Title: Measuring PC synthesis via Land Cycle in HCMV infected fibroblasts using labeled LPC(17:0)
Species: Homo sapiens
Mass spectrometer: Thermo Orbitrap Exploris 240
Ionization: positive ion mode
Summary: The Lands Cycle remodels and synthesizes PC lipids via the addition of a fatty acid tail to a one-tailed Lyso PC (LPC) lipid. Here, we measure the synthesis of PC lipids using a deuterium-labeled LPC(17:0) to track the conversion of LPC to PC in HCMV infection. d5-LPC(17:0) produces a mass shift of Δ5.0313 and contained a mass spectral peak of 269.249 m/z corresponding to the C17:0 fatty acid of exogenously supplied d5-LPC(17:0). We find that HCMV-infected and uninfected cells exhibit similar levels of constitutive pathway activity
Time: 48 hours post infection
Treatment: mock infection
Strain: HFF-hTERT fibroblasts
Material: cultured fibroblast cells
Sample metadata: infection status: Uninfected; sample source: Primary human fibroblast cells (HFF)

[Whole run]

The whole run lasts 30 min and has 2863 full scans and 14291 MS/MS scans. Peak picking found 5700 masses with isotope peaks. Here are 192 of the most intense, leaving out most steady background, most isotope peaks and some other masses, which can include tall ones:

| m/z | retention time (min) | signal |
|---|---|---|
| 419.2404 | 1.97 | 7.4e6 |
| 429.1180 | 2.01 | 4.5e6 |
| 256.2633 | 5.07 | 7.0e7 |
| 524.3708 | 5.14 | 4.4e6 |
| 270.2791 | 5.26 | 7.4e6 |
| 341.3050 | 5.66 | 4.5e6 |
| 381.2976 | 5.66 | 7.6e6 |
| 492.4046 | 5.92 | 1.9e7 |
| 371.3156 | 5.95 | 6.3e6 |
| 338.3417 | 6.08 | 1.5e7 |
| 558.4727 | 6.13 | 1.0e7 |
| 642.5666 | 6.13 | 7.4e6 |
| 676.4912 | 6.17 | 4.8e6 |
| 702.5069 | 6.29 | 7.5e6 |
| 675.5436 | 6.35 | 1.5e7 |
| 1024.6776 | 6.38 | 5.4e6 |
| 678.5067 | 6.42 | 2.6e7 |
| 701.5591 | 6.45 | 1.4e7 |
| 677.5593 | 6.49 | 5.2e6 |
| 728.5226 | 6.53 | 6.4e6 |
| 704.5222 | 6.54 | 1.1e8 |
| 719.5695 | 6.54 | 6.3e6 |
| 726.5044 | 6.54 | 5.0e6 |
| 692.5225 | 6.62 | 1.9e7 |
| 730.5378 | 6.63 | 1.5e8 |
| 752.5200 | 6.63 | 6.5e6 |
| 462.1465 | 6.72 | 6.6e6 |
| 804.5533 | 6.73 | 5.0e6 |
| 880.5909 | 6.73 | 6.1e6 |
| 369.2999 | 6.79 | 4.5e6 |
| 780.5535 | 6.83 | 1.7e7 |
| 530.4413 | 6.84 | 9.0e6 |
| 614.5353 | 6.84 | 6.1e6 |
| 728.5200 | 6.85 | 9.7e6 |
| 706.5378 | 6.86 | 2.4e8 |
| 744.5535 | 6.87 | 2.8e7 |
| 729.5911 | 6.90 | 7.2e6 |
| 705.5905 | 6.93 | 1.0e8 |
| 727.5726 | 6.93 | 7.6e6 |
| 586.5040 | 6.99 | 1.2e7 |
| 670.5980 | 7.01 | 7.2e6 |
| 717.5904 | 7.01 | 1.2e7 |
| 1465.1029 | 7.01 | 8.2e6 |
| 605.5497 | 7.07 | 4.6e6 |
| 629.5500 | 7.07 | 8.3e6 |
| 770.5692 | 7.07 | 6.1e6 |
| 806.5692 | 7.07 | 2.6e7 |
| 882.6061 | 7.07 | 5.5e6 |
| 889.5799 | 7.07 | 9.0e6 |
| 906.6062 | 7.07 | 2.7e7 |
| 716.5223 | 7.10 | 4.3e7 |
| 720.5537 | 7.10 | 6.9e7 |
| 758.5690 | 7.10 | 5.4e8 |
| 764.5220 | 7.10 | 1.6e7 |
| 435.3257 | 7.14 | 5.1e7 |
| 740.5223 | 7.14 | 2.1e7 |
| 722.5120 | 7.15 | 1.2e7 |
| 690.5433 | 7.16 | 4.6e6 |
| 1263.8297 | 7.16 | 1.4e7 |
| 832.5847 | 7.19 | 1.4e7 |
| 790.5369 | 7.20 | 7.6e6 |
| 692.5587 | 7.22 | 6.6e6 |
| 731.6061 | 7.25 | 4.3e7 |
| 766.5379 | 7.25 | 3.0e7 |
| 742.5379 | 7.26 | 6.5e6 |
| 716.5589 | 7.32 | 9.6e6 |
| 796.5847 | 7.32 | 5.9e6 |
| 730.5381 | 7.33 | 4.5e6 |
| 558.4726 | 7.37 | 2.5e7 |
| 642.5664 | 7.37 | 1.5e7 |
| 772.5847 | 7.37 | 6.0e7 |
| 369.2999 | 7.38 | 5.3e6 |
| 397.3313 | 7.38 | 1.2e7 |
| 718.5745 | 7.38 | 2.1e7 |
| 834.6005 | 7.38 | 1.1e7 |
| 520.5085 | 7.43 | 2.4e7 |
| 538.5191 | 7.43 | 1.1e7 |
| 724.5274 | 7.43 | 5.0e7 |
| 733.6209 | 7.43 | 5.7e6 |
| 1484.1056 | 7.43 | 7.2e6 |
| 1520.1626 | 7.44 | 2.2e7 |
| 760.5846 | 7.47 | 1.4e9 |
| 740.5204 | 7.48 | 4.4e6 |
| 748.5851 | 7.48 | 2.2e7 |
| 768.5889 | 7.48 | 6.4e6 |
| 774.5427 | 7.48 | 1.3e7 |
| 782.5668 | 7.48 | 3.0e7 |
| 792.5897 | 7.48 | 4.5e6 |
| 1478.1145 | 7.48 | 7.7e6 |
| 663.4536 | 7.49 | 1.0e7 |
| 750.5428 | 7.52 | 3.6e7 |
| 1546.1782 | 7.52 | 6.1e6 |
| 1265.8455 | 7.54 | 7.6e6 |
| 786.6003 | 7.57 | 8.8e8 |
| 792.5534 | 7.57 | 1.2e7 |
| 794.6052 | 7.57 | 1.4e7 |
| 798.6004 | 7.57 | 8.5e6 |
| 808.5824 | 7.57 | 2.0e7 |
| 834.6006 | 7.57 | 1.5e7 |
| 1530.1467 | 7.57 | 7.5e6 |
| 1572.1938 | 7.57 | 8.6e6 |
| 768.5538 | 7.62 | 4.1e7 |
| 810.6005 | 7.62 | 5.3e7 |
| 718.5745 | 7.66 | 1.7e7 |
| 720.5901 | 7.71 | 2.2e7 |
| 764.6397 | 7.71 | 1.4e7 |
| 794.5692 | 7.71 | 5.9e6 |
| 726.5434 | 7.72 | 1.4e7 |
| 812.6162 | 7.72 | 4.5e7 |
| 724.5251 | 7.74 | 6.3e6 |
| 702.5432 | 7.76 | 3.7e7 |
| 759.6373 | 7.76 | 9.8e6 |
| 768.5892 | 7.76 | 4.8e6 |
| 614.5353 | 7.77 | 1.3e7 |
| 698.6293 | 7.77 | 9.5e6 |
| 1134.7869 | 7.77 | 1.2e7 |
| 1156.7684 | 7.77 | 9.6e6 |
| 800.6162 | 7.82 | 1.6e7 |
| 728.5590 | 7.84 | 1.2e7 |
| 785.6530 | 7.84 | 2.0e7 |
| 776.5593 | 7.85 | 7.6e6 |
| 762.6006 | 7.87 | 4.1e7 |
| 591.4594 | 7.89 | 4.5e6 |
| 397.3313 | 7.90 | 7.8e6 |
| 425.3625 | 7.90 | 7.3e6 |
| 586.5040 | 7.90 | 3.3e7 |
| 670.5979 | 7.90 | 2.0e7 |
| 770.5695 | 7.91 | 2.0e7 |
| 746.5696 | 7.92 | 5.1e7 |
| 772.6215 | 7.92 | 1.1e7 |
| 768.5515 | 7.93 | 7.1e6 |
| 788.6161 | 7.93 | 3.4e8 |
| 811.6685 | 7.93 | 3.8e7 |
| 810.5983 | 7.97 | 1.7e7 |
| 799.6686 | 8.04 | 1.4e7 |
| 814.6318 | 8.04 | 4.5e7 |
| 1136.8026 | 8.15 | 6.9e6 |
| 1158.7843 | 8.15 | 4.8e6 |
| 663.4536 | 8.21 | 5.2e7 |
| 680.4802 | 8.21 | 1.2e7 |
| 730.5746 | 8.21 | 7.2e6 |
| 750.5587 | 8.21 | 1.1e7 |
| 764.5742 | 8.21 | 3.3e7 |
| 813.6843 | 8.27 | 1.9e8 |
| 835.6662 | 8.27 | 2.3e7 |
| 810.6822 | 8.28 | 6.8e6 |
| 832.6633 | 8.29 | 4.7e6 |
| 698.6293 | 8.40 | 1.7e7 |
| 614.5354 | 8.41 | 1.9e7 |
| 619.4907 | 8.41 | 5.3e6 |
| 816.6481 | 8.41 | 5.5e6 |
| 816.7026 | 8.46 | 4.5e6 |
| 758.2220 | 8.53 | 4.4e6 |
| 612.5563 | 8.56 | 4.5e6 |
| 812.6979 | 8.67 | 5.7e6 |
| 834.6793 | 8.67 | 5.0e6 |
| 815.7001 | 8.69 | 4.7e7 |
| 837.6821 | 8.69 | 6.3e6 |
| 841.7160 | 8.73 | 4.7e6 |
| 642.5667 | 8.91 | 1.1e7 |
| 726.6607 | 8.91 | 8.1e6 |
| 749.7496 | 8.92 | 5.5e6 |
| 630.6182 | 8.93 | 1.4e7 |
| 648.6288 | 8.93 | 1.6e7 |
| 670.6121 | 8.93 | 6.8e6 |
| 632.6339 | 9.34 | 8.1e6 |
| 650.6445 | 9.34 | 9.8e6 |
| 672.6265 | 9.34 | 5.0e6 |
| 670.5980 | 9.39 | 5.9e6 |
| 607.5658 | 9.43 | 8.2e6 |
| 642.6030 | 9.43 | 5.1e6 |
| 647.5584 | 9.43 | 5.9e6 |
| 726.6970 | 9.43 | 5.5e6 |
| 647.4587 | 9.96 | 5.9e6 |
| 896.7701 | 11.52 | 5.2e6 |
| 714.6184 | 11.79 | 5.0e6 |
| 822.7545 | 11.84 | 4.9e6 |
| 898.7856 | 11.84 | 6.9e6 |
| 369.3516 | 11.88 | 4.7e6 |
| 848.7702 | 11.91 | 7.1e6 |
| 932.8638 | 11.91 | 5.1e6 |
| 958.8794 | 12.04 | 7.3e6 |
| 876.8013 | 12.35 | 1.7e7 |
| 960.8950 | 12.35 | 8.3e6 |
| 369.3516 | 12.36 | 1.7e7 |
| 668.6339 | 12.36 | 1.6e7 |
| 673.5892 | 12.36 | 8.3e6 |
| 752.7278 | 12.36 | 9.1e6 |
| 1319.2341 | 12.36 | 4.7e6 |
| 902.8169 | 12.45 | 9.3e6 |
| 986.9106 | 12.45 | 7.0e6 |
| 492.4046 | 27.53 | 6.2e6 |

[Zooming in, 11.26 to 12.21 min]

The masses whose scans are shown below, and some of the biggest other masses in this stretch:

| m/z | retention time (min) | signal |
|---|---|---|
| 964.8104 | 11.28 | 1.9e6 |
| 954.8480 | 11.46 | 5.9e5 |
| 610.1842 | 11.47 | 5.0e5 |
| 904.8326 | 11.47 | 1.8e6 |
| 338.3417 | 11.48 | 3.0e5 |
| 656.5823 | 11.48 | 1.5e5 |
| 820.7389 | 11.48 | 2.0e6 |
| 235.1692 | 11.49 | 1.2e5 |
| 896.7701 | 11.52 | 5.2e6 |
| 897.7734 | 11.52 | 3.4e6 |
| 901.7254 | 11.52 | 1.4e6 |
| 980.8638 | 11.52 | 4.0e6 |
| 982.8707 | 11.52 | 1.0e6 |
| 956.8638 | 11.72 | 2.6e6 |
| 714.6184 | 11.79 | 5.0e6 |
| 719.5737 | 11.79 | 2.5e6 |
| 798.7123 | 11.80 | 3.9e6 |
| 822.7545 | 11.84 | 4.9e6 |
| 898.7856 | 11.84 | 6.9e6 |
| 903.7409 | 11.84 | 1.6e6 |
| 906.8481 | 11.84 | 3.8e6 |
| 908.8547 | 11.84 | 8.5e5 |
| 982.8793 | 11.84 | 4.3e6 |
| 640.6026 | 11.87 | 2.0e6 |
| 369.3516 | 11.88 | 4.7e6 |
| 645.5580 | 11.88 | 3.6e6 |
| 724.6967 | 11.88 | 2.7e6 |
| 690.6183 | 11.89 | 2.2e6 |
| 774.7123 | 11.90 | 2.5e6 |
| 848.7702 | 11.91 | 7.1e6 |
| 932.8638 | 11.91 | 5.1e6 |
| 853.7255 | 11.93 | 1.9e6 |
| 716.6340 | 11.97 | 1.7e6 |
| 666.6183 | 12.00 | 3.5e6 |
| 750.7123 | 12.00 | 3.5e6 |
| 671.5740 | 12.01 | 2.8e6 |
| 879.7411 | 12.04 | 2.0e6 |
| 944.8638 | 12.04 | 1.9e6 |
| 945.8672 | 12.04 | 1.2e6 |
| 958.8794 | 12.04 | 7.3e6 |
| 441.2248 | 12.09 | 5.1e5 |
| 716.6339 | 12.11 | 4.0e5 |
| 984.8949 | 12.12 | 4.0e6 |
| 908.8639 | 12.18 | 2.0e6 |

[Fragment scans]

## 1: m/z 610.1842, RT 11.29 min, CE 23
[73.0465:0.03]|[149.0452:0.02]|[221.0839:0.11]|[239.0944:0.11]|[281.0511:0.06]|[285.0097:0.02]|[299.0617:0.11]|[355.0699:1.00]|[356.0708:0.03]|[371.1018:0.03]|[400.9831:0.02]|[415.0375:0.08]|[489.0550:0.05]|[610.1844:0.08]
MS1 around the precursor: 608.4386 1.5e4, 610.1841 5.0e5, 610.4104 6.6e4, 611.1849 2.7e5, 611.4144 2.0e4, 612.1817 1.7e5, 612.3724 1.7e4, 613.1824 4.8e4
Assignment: Reads as siloxane background ion. (p = 0.95)

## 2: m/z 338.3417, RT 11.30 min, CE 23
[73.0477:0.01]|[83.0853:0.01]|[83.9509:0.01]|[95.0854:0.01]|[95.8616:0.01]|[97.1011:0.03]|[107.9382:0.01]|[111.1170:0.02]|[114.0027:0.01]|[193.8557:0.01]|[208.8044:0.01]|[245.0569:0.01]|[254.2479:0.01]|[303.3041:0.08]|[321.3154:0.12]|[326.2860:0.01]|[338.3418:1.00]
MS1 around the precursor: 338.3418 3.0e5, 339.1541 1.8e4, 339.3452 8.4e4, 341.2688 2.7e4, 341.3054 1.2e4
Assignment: Tentatively the lipid FA 22:1 amide (C22H43NO, [M+H]+). (p = 0.68).
Peak assignments:
338.3418 C22H44NO+ precursor
321.3154 C22H41O+ (NH3 lost)
303.3041 C22H39+ (H2O + NH3 lost)
254.2479 C16H32NO+ (C6H12 lost)
111.1170 C8H15+
97.1011 C7H13+
95.0854 C7H11+
83.0853 C6H11+

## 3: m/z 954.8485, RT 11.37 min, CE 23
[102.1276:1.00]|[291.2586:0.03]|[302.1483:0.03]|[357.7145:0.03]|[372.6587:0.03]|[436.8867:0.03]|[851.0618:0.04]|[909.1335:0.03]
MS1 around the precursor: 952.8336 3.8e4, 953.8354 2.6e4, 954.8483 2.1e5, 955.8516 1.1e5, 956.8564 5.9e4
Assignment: Ion formula probably C61H112NO6+. (p = 0.82)

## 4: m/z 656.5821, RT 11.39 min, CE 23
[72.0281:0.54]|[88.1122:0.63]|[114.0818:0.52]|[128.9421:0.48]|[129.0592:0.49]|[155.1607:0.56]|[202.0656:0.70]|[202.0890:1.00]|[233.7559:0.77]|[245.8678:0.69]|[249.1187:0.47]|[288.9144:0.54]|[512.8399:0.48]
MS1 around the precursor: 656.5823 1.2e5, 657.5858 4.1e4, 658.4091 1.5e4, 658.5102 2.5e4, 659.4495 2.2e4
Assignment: Ion formula probably C39H78NO6+. A better scan would help confirm this. Some main peaks are unassigned, so the spectrum may be mixed.

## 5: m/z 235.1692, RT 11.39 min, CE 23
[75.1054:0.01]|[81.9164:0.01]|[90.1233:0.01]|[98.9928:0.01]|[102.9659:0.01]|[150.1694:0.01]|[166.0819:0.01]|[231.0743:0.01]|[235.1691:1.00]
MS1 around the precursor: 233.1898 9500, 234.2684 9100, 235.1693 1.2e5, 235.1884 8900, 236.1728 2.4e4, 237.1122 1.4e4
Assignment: Ion formula probably C15H23O2+. A better scan would help confirm this.

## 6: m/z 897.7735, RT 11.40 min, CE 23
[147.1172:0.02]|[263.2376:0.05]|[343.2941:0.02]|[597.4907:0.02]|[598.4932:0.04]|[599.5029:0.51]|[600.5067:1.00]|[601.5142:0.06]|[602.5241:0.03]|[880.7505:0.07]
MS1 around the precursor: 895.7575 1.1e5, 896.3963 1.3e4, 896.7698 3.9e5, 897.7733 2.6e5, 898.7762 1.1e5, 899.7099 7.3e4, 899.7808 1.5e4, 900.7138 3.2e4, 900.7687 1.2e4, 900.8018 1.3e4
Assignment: Ion formula C57H102NO6+; adduct and structure open. What was isolated is the M+1 isotope of that ion.

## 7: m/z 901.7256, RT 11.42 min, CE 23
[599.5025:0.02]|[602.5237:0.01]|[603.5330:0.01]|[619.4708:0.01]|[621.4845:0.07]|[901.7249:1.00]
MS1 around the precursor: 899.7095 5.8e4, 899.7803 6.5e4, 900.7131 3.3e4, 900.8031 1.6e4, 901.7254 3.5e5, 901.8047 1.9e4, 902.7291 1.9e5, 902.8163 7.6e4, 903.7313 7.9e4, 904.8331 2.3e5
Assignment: Ion formula probably C57H98NaO6+.
Peak assignments:
901.7249 C57H98NaO6+ precursor
621.4845 C39H66NaO4+

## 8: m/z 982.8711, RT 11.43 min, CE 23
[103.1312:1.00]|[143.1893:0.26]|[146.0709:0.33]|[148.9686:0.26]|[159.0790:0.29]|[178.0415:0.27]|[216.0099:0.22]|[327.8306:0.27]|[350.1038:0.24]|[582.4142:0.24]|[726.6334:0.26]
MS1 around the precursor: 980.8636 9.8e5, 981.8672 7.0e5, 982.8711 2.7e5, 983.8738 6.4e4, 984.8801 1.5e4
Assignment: Ion formula probably C63H114NO6+. What was isolated is the M+2 isotope of that ion.

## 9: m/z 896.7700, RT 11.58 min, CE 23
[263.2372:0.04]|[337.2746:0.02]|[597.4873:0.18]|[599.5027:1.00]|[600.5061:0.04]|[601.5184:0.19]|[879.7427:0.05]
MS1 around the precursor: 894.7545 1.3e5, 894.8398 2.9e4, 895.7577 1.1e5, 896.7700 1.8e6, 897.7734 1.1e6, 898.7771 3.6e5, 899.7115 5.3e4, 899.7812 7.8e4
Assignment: Lipid: TG 54:6 (C57H98O6, [M+NH4]+).
Peak assignments:
879.7427 C57H99O6+ (NH3 lost)
601.5184 C39H69O4+
599.5027 C39H67O4+
597.4873 C39H65O4+

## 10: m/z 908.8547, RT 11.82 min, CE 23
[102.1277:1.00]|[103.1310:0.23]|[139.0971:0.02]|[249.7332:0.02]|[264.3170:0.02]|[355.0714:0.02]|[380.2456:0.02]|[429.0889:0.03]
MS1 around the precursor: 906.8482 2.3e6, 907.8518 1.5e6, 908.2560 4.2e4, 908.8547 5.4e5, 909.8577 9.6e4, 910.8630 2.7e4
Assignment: Ion formula probably C57H112NO6+. What was isolated is the M+2 isotope of that ion. (p = 0.59)

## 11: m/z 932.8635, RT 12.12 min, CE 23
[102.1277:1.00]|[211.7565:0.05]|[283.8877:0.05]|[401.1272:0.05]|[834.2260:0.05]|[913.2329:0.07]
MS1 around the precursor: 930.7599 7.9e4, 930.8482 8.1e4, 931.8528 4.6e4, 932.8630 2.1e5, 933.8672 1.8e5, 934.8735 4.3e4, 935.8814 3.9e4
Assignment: Ion formula probably C59H114NO6+. (p = 0.70)

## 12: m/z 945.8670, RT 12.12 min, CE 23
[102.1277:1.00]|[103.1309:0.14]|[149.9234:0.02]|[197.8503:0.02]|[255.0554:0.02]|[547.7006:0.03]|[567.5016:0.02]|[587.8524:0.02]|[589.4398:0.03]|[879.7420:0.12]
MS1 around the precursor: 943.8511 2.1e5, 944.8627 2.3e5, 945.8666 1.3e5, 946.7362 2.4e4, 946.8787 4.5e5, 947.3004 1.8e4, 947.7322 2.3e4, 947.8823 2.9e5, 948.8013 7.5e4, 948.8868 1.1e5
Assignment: Ion formula probably C60H114NO6+. What was isolated is the M+1 isotope of that ion. (p = 0.88)

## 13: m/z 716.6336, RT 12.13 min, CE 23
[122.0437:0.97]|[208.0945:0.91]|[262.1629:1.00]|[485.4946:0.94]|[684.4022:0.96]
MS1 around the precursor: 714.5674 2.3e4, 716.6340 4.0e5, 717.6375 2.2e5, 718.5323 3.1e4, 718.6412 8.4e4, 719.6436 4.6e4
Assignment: Ion formula probably C49H82NO2+. A better scan would help confirm this. Some main peaks are unassigned, so the spectrum may be mixed.

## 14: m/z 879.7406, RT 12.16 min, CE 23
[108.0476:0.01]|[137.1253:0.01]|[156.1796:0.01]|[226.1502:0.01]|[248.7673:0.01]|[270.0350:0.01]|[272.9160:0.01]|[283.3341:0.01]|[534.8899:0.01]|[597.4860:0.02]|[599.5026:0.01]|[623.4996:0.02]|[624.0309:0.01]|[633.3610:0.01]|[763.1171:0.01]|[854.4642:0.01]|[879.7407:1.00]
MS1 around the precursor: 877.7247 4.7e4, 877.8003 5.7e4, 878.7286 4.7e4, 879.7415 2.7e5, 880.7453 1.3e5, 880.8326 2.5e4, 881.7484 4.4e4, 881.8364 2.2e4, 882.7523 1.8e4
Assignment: Ion formula probably C55H100NaO6+. A better scan would help confirm this.

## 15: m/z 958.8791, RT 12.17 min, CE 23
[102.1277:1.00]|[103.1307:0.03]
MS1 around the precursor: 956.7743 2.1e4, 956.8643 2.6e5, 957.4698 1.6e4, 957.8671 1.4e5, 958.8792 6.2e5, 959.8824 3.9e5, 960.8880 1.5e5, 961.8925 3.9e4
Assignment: Ion formula probably C61H116NO6+. (p = 0.81)

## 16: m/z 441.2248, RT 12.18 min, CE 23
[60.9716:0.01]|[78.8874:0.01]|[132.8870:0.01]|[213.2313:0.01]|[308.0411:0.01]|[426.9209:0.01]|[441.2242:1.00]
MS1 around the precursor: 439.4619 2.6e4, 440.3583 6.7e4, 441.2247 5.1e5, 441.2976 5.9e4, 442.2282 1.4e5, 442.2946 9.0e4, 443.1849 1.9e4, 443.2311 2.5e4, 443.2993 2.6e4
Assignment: Ion formula probably C24H34NaO6+. This ion alone may not settle the call.

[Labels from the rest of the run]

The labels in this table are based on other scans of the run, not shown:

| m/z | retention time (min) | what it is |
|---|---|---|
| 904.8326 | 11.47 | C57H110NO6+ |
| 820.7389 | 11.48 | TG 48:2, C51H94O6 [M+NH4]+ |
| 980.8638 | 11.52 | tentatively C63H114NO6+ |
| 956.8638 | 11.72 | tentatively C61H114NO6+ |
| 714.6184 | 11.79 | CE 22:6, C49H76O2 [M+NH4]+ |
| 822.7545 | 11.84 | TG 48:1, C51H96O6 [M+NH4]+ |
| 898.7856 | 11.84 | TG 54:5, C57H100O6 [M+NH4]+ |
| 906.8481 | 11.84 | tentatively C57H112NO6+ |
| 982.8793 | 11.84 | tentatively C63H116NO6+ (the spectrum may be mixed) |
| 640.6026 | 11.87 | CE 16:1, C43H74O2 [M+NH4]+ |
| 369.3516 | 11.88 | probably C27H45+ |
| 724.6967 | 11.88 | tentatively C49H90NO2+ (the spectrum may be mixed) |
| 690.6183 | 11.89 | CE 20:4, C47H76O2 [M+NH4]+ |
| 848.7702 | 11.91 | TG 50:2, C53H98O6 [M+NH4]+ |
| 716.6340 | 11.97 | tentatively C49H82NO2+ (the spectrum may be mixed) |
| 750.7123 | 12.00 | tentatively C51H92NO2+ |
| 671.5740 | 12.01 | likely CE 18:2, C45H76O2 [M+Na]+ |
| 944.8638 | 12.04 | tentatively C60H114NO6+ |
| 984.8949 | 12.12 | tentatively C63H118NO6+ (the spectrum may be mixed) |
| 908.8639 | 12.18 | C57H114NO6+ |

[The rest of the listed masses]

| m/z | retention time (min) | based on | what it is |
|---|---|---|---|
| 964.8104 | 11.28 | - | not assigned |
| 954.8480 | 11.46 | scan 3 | tentatively C61H112NO6+ |
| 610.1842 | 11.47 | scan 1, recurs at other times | probably a siloxane background ion (perhaps background, or a peak's tail) |
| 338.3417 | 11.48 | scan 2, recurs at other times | tentatively FA 22:1 amide, C22H43NO [M+H]+, usually a lab contaminant (perhaps background, or a peak's tail) |
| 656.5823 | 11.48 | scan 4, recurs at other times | tentatively C39H78NO6+ (the spectrum may be mixed) (perhaps background, or a peak's tail) |
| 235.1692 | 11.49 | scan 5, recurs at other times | tentatively C15H23O2+ (perhaps background, or a peak's tail) |
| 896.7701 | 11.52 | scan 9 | TG 54:6, C57H98O6 [M+NH4]+ |
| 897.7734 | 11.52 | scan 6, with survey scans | probably an isotope peak of 896.7701 |
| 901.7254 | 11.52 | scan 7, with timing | probably [M+Na]+ of the molecule that gives 896.7701 (TG 54:6) |
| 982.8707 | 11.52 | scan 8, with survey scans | probably an isotope peak of 980.8638 |
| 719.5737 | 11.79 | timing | probably [M+Na]+ of the molecule that gives 714.6184 (CE 22:6) |
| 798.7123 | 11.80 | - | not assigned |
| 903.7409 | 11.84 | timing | probably [M+Na]+ of the molecule that gives 898.7856 (TG 54:5) |
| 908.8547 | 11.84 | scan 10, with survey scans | probably an isotope peak of 906.8481 |
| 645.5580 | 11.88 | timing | probably [M+Na]+ of the molecule that gives 640.6026 (CE 16:1) |
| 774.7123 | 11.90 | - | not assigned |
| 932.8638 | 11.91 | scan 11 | tentatively C59H114NO6+ |
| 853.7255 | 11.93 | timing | probably [M+Na]+ of the molecule that gives 848.7702 (TG 50:2) |
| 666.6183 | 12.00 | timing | probably [M+NH4]+ of the molecule that gives 671.5740 (likely CE 18:2) |
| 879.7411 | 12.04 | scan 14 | tentatively C55H100NaO6+ |
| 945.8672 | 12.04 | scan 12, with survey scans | probably an isotope peak of 944.8638 |
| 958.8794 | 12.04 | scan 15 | tentatively C61H116NO6+ |
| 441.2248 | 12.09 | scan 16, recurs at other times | tentatively C24H34NaO6+ (perhaps background, or a peak's tail) |
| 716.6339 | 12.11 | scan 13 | tentatively C49H82NO2+ (the spectrum may be mixed) |

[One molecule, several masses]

- At 11.52 min, 2 masses probably come from one molecule, TG 54:6 (C57H98O6): 896.7701 [M+NH4]+ and 901.7254 [M+Na]+.
- At 11.79 min, 2 masses probably come from one molecule, CE 22:6 (C49H76O2): 714.6184 [M+NH4]+ and 719.5737 [M+Na]+.
- At 11.84 min, 2 masses probably come from one molecule, TG 54:5 (C57H100O6): 898.7856 [M+NH4]+ and 903.7409 [M+Na]+.
- At 11.87 min, 2 masses probably come from one molecule, CE 16:1 (C43H74O2): 640.6026 [M+NH4]+ and 645.5580 [M+Na]+.
- At 11.91 min, 2 masses probably come from one molecule, TG 50:2 (C53H98O6): 848.7702 [M+NH4]+ and 853.7255 [M+Na]+.
- At 12.01 min, 2 masses probably come from one molecule, likely CE 18:2 (C45H76O2): 671.5740 [M+Na]+ and 666.6183 [M+NH4]+.